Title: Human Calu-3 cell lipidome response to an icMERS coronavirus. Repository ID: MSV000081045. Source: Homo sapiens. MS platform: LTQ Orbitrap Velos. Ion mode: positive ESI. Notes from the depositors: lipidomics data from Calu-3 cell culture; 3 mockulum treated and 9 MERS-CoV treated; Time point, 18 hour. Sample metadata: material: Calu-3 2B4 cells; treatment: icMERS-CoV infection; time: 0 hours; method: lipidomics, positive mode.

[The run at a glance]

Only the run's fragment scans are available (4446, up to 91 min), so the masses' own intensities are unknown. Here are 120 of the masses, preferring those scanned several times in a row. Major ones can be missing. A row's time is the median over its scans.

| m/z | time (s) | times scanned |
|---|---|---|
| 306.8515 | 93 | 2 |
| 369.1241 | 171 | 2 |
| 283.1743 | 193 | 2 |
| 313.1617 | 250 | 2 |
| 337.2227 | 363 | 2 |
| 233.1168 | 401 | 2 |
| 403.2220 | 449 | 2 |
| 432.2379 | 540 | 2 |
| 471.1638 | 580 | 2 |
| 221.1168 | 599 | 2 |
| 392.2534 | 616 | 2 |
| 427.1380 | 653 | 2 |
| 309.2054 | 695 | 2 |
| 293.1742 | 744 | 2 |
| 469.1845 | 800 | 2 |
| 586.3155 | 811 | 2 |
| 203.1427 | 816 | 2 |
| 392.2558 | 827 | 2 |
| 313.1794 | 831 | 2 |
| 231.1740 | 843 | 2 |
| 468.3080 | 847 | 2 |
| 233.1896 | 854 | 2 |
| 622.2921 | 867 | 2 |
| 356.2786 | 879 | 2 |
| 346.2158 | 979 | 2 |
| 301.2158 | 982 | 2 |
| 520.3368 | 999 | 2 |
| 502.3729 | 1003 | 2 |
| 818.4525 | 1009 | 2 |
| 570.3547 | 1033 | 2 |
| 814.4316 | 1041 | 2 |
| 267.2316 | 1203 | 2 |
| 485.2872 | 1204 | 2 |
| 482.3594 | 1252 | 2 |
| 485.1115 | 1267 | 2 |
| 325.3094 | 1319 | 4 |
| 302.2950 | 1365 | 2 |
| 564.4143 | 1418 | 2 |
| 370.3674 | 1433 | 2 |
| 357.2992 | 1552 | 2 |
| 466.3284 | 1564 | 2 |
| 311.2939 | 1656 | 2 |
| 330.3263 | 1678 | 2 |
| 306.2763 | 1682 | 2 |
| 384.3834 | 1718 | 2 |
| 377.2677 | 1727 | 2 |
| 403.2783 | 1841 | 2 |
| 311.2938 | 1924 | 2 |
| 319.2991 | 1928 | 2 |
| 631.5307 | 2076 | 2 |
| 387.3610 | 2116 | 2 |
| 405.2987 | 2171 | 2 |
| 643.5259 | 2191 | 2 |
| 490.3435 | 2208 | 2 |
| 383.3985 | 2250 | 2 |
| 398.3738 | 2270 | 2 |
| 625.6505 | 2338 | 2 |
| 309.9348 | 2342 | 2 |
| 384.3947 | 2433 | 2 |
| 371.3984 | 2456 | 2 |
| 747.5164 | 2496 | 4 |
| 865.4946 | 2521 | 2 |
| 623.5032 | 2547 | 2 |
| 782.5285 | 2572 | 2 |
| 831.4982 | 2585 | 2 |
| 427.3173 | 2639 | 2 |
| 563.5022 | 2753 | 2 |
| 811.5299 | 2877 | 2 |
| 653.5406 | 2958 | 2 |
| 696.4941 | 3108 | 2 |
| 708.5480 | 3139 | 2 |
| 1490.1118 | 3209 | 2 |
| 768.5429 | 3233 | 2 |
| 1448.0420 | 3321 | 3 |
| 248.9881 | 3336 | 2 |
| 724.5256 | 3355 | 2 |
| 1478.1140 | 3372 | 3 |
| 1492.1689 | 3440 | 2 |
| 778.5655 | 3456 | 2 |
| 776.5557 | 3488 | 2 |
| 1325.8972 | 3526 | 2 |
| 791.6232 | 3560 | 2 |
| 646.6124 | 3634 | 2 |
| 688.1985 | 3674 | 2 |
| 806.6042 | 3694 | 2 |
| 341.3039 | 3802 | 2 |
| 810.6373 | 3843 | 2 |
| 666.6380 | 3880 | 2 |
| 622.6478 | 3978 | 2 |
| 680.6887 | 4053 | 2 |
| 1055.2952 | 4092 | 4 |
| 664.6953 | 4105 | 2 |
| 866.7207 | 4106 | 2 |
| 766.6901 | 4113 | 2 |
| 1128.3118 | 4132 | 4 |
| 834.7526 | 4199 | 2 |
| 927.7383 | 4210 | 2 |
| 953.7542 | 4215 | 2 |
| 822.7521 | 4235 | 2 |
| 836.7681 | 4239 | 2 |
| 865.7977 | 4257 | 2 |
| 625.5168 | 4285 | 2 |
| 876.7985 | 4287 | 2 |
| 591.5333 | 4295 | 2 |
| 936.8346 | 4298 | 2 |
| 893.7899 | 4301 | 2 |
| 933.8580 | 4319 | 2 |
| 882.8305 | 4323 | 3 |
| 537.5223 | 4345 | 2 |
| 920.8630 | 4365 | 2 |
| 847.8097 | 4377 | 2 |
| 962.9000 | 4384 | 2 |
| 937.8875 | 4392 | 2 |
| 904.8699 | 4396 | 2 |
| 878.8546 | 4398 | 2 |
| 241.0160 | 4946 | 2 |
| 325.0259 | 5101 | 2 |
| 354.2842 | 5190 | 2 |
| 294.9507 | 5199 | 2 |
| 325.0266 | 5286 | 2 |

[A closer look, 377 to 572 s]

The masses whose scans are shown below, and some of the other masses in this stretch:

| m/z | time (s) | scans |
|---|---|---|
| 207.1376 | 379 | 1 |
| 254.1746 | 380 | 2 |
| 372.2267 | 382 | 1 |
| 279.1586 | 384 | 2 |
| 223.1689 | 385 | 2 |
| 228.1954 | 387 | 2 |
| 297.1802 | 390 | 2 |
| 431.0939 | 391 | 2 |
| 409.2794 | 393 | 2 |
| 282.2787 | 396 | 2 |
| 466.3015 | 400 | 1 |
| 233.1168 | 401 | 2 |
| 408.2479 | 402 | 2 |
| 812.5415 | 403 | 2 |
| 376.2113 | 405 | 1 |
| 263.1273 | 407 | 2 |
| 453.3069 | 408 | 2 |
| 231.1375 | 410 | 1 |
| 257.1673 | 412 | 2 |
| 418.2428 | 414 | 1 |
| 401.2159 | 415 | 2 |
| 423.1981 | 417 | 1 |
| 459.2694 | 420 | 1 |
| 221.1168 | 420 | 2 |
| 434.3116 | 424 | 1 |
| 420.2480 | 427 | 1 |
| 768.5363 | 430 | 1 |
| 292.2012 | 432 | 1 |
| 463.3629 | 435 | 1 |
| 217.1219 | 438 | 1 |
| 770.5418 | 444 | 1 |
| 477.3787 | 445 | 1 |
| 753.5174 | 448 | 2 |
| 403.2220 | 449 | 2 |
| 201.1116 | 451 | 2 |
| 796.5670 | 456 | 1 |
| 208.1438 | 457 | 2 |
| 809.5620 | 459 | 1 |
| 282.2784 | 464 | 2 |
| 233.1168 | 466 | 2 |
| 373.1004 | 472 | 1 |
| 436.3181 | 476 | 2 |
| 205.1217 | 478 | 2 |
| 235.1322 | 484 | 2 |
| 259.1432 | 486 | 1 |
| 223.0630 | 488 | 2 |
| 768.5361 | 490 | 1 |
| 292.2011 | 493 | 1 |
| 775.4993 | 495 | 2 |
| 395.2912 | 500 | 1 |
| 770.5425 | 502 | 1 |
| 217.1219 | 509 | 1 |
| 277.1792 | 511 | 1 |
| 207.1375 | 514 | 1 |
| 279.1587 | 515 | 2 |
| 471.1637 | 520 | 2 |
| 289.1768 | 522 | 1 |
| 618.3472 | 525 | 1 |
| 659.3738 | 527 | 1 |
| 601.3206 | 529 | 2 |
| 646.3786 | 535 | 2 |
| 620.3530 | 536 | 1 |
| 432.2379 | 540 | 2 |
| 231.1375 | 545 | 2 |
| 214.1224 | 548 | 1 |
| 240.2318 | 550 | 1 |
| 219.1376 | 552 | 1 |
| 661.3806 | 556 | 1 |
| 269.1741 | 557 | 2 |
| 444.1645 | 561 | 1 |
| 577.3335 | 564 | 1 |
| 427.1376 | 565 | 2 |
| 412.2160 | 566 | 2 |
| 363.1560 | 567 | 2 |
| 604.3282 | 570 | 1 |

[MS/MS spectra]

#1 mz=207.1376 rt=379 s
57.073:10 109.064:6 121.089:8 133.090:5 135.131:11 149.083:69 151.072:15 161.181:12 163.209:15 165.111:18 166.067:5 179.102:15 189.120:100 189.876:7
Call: Best ion formula, uncertain: C13H19O2+. A better scan would help confirm this. Much of the strong signal is not assigned to this ion.

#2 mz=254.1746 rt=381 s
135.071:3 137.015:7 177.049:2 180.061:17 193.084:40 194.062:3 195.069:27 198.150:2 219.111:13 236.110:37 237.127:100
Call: Composition C14H24NO3+; not identified further. A better scan would help confirm this. Much of the strong signal is not assigned to this ion.

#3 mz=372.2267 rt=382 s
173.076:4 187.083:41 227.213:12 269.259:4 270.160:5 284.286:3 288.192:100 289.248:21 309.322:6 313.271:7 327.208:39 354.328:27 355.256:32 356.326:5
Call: Best ion formula, uncertain: C21H30N3O3+. A better scan would help confirm this. Much of the strong signal is not assigned to this ion.

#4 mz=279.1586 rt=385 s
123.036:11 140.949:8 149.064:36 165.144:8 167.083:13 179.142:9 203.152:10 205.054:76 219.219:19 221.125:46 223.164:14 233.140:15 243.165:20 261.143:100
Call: Best ion formula, uncertain: C16H23O4+. Much of the strong signal is not assigned to this ion.

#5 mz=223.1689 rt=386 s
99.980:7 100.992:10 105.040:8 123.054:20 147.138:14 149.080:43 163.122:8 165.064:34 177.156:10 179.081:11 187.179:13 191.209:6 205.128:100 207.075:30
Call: Composition C14H23O2+; not identified further. A better scan would help confirm this. Much of the strong signal is not assigned to this ion.

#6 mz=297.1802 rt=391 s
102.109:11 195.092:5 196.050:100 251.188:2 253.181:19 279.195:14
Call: Composition C15H25N2O4+; not identified further. A better scan would help confirm this. Much of the strong signal is not assigned to this ion.

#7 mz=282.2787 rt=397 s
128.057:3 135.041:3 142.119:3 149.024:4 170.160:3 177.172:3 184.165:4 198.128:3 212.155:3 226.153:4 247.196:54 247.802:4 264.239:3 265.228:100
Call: Best ion formula, uncertain: C18H36NO+. Much of the strong signal is not assigned to this ion.

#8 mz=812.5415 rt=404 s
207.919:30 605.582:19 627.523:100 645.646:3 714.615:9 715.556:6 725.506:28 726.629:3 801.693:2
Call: Likely formula C44H78NO10P ([M+H]+, ion C44H79NO10P+). A better scan would help confirm this.
Annotated peaks:
  627.523 C40H69NO4+•

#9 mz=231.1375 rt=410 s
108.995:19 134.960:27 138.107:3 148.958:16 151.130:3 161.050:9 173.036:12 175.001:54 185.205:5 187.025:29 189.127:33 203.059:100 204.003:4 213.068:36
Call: Composition C15H19O2+; not identified further. A better scan would help confirm this. Much of the strong signal is not assigned to this ion.

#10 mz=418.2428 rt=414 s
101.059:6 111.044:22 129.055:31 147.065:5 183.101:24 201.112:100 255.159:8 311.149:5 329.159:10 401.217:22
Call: Tentative: (AA-BD)2 cylic (C20H32O8, [M+NH4]+), O=C1CCCCC(=O)OCCCCOC(=O)CCCCC(=O)OCCCCO1, or a close isomer.
Annotated peaks:
  101.059 C5H9O2+
  111.044 C6H7O2+
  129.055 C6H9O3+
  147.065 C6H11O4+
  183.101 C10H15O3+
  201.112 C10H17O4+
  255.159 C14H23O4+ (loss of C6H13NO4)
  401.217 C20H33O8+ (loss of NH3)

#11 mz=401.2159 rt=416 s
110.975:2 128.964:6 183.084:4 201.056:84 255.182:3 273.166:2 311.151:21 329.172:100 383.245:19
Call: Comes out with scan 10, and the two masses fit one molecule, C20H32O8, as [M+NH4]+ there and [M+H]+ here. The ion is then C20H33O8+.

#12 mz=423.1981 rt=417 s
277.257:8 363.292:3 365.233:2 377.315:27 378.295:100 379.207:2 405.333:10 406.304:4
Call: Comes out with scan 10, and together they fit one molecule, C20H32O8, as [M+NH4]+ there and [M+Na]+ here. That would make the ion C20H32NaO8+.

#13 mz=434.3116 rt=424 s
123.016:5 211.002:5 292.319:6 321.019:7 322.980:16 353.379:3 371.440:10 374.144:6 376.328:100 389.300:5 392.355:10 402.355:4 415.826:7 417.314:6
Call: Best ion formula, uncertain: C23H40N5O3+. A better scan would help confirm this. Much of the strong signal is not assigned to this ion.

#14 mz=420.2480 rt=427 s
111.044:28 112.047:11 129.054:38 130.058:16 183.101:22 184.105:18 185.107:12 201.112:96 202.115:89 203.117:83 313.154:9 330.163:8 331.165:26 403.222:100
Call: Precursor loses NH3 to 403.222. Fragments with one fitting formula: 129.054 C6H9O3+, 111.044 C6H7O2+.

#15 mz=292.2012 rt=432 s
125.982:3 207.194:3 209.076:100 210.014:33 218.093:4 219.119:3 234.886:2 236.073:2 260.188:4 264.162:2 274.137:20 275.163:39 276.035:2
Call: Best ion formula, uncertain: C16H26N3O2+. A better scan would help confirm this.

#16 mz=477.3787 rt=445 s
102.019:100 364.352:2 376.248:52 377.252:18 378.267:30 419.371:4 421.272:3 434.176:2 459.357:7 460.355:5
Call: Ranked ion formulas (unconfirmed): C27H49N4O3+, score 0.50. Top candidate: [M+H]+ of C27H48N4O3. Fragments with one fitting formula: 102.019 C3H4NO3+.

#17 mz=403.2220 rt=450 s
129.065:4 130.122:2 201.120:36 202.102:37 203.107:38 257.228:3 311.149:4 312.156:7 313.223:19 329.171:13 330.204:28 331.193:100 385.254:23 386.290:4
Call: Best ion formula, uncertain: C22H31N2O5+. A better scan would help confirm this.

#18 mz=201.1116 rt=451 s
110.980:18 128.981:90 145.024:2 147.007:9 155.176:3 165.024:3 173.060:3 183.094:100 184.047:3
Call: Composition C10H17O4+; not identified further. A better scan would help confirm this. Much of the strong signal is not assigned to this ion.

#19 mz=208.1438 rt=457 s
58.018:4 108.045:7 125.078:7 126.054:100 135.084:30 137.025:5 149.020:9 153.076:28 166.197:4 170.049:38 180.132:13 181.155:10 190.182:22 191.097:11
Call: Best ion formula, uncertain: C11H18N3O+. A better scan would help confirm this. Much of the strong signal is not assigned to this ion.

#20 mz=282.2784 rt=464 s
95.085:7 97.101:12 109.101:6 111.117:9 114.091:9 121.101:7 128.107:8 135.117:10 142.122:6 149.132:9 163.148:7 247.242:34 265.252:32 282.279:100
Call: Tentatively the lipid FA 18:1 amide (C18H35NO, [M+H]+).
Annotated peaks:
  95.085 C7H11+ (loss of C11H25NO)
  97.101 C7H13+ (loss of C11H23NO)
  109.101 C8H13+ (loss of C10H23NO)
  111.117 C8H15+ (loss of C10H21NO)
  114.091 C6H12NO+ (loss of C12H24)
  121.101 C9H13+
  128.107 C7H14NO+ (loss of C11H22)
  135.117 C10H15+
  142.122 C8H16NO+ (loss of C10H20)
  149.132 C11H17+
  247.242 C18H31+ (loss of H2O + NH3)
  265.252 C18H33O+ (loss of NH3)
  282.279 precursor

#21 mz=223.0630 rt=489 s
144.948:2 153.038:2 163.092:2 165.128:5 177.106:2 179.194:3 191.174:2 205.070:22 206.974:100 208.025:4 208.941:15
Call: Reads as siloxane background ion. A better scan would help confirm this.

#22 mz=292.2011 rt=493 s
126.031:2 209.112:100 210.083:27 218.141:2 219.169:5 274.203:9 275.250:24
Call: Composition C16H26N3O2+; not identified further. A better scan would help confirm this.

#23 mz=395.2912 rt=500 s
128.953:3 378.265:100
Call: Best ion formula, uncertain: C23H35N6+.
Candidates for C23H34N6 [M+H]+, with the chance of each:
  CC(C)c1cnn2c(NCc3ccccc3)cc(NCCCCCCCN)nc12: 0.09
  NC(N)=Nc1ccc(CCCCCCCCCc2ccc(N=C(N)N)cc2)cc1: 0.03
  none of these: 0.88
Annotated peaks:
  378.265 C23H32N5+ (loss of NH3)

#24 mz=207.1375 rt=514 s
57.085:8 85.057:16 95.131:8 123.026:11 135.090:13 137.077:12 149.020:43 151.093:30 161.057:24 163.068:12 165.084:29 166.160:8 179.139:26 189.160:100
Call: Composition C13H19O2+; not identified further. A better scan would help confirm this. Much of the strong signal is not assigned to this ion.

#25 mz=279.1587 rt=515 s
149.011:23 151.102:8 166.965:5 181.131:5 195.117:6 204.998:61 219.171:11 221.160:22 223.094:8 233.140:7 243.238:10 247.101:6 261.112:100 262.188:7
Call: Composition C16H23O4+; not identified further. A better scan would help confirm this. Much of the strong signal is not assigned to this ion.

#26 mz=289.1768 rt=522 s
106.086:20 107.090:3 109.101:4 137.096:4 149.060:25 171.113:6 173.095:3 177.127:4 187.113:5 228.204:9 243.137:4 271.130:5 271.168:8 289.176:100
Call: Fragments with one fitting formula: 171.113 C8H15N2O2+, 137.096 C9H13O+, 109.101 C8H13+, 106.086 C4H12NO2+.

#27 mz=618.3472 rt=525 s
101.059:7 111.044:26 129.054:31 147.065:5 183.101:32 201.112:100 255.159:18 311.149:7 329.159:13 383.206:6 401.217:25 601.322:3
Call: [M+NH4]+ of C30H48O12; best candidate, uncertain: (AA-BD)3 cyclic, O=C1CCCCC(=O)OCCCCOC(=O)CCCCC(=O)OCCCCOC(=O)CCCCC(=O)OCCCCO1.
Candidates for C30H48O12 [M+NH4]+, with the chance of each:
  (AA-BD)3 cyclic, O=C1CCCCC(=O)OCCCCOC(=O)CCCCC(=O)OCCCCOC(=O)CCCCC(=O)OCCCCO1: 0.67
  none of these: 0.33
Annotated peaks:
  101.059 C5H9O2+
  111.044 C6H7O2+
  129.054 C6H9O3+
  147.065 C6H11O4+
  183.101 C10H15O3+
  201.112 C10H17O4+
  255.159 C14H23O4+
  311.149 C16H23O6+
  329.159 C16H25O7+
  383.206 C20H31O7+
  401.217 C20H33O8+

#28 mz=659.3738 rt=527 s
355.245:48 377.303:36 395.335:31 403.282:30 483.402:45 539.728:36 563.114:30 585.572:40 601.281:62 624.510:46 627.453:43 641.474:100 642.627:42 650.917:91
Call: Composition C32H55N2O12+; not identified further. Another ion of the same compound would help confirm this.

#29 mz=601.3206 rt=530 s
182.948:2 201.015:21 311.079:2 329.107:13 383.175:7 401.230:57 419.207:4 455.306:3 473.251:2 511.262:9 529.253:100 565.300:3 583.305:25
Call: Comes out with scan 27, and the two masses fit one molecule, C30H48O12, as [M+NH4]+ there and [M+H]+ here. That would make the ion C30H49O12+.

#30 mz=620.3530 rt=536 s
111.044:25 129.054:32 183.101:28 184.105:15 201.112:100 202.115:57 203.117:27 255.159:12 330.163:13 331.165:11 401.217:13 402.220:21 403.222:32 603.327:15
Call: Tentatively (AA-BD)3 cyclic, O=C1CCCCC(=O)OCCCCOC(=O)CCCCC(=O)OCCCCOC(=O)CCCCC(=O)OCCCCO1 or a related isomer (C30H48O12, [M+NH4]+). What was isolated is the M+2 isotope of that ion.

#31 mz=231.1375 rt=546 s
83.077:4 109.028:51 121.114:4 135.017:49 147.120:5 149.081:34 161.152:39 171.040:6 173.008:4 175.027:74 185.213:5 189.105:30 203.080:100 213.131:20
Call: Best ion formula, uncertain: C15H19O2+. Much of the strong signal is not assigned to this ion.

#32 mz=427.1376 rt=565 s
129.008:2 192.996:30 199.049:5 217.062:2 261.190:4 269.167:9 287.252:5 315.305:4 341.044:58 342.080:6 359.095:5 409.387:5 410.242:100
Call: Best ion formula, uncertain: C23H23O8+. A better scan would help confirm this. Much of the strong signal is not assigned to this ion.

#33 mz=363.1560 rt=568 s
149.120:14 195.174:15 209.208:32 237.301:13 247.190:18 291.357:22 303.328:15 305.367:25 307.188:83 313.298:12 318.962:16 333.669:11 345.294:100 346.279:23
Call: Best ion formula, uncertain: C21H24NaO4+. Another ion of the same compound would help confirm this.

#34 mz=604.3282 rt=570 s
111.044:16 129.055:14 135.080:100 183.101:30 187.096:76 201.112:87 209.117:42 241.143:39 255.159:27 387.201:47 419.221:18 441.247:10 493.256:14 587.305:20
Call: Likely formula C36H42O7 ([M+NH4]+, ion C36H46NO7+).
Candidates for C36H42O7 [M+NH4]+, with the chance of each:
  CC(C)(c1ccc(O)cc1)c1ccc(OCC(O)COc2ccc(C(C)(C)c3ccc(OCC(O)CO)cc3)cc2)cc1: 0.43
  none of these: 0.57
Annotated peaks:
  111.044 C6H7O2+
  129.055 C6H9O3+
  135.080 C9H11O+
  183.101 C10H15O3+
  187.096 C9H15O4+
  201.112 C10H17O4+
  209.117 C12H17O3+
  241.143 C13H21O4+
  255.159 C14H23O4+
  419.221 C27H31O4+ (loss of C9H15NO3)
  493.256 C30H37O6+ (loss of C6H9NO)

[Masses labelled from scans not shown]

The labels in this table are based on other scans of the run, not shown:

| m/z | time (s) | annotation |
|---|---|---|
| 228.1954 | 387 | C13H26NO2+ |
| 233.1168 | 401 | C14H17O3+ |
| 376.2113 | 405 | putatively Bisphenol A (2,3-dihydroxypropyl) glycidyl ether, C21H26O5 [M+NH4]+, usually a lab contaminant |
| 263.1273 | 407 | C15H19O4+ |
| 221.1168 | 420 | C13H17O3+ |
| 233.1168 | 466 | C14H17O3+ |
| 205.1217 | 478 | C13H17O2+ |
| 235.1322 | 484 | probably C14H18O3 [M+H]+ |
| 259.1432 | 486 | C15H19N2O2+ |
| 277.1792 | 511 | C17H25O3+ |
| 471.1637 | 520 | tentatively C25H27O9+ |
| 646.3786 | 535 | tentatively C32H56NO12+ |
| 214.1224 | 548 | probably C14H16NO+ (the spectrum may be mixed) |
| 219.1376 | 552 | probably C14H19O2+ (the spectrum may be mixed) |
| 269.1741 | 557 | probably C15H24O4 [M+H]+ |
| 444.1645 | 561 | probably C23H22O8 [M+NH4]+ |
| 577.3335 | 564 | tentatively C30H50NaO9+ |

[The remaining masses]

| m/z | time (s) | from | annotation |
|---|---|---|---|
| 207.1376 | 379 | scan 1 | tentatively C13H19O2+ (the spectrum may be mixed) |
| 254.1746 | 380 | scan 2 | probably C14H24NO3+ (the spectrum may be mixed) |
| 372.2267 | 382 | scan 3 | tentatively C21H30N3O3+ (the spectrum may be mixed) |
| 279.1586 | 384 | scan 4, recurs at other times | tentatively C16H23O4+ (the spectrum may be mixed) (perhaps background, or a peak's tail) |
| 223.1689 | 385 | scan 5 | probably C14H23O2+ (the spectrum may be mixed) |
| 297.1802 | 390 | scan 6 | probably C15H25N2O4+ (the spectrum may be mixed) |
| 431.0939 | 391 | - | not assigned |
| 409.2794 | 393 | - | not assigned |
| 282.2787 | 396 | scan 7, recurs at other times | tentatively C18H36NO+ (the spectrum may be mixed) (perhaps background, or a peak's tail) |
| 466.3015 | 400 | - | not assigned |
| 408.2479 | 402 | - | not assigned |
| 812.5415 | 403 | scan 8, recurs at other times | probably C44H78NO10P [M+H]+ (perhaps background, or a peak's tail) |
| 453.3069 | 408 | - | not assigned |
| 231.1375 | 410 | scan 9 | probably C15H19O2+ (the spectrum may be mixed) |
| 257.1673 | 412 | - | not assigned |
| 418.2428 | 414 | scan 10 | tentatively (AA-BD)2 cylic or an isomer, C20H32O8 [M+NH4]+, usually a lab contaminant |
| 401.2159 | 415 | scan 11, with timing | probably [M+H]+ of the molecule that gives 418.2428 (tentatively (AA-BD)2 cylic or an isomer), usually a lab contaminant |
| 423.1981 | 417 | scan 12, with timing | probably [M+Na]+ of the molecule that gives 418.2428 (tentatively (AA-BD)2 cylic or an isomer), usually a lab contaminant |
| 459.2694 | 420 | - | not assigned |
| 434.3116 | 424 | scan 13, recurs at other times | tentatively C23H40N5O3+ (the spectrum may be mixed) (perhaps background, or a peak's tail) |
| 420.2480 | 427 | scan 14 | not assigned |
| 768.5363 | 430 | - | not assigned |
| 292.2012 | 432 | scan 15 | tentatively C16H26N3O2+ |
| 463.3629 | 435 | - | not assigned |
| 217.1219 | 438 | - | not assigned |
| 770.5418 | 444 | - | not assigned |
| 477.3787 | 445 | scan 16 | not assigned |
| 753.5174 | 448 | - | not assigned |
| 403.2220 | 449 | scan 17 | tentatively C22H31N2O5+ |
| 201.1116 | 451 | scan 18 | probably C10H17O4+ (the spectrum may be mixed) |
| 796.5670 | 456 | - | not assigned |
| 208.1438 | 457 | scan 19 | tentatively C11H18N3O+ (the spectrum may be mixed) |
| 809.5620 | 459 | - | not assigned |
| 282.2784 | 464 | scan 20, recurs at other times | tentatively FA 18:1 amide, C18H35NO [M+H]+, usually a lab contaminant (perhaps background, or a peak's tail) |
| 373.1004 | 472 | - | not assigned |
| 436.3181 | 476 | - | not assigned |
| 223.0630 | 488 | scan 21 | probably a siloxane background ion |
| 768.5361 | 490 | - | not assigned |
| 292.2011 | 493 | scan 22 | probably C16H26N3O2+ |
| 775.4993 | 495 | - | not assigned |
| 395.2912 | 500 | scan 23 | tentatively C23H35N6+ |
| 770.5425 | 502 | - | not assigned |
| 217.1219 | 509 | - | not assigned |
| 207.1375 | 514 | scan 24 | probably C13H19O2+ (the spectrum may be mixed) |
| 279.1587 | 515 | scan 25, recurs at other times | probably C16H23O4+ (the spectrum may be mixed) (perhaps background, or a peak's tail) |
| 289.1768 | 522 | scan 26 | not assigned |
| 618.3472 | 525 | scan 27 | tentatively (AA-BD)3 cyclic, C30H48O12 [M+NH4]+, usually a lab contaminant |
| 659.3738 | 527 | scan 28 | probably C32H55N2O12+ |
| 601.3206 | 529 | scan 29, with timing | probably [M+H]+ of the molecule that gives 618.3472 (tentatively (AA-BD)3 cyclic), usually a lab contaminant |
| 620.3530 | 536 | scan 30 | perhaps an isotope peak of C30H52NO12+ |
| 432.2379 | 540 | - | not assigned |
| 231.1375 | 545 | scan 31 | tentatively C15H19O2+ (the spectrum may be mixed) |
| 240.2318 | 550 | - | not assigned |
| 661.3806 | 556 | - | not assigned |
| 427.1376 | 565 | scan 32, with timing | probably [M+H]+ of the molecule that gives 444.1645 (C23H22O8) |
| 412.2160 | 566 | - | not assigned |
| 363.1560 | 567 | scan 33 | tentatively C21H24NaO4+ |
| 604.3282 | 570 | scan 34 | probably C36H42O7 [M+NH4]+ |

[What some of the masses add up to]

- At 414 s, 3 masses probably come from one molecule, tentatively (AA-BD)2 cylic or an isomer (C20H32O8), usually a lab contaminant: 418.2428 [M+NH4]+, 401.2159 [M+H]+ and 423.1981 [M+Na]+.
- At 525 s, 2 masses probably come from one molecule, tentatively (AA-BD)3 cyclic (C30H48O12), usually a lab contaminant: 618.3472 [M+NH4]+ and 601.3206 [M+H]+.
- At 561 s, 2 masses probably come from one molecule, C23H22O8: 444.1645 [M+NH4]+ and 427.1376 [M+H]+.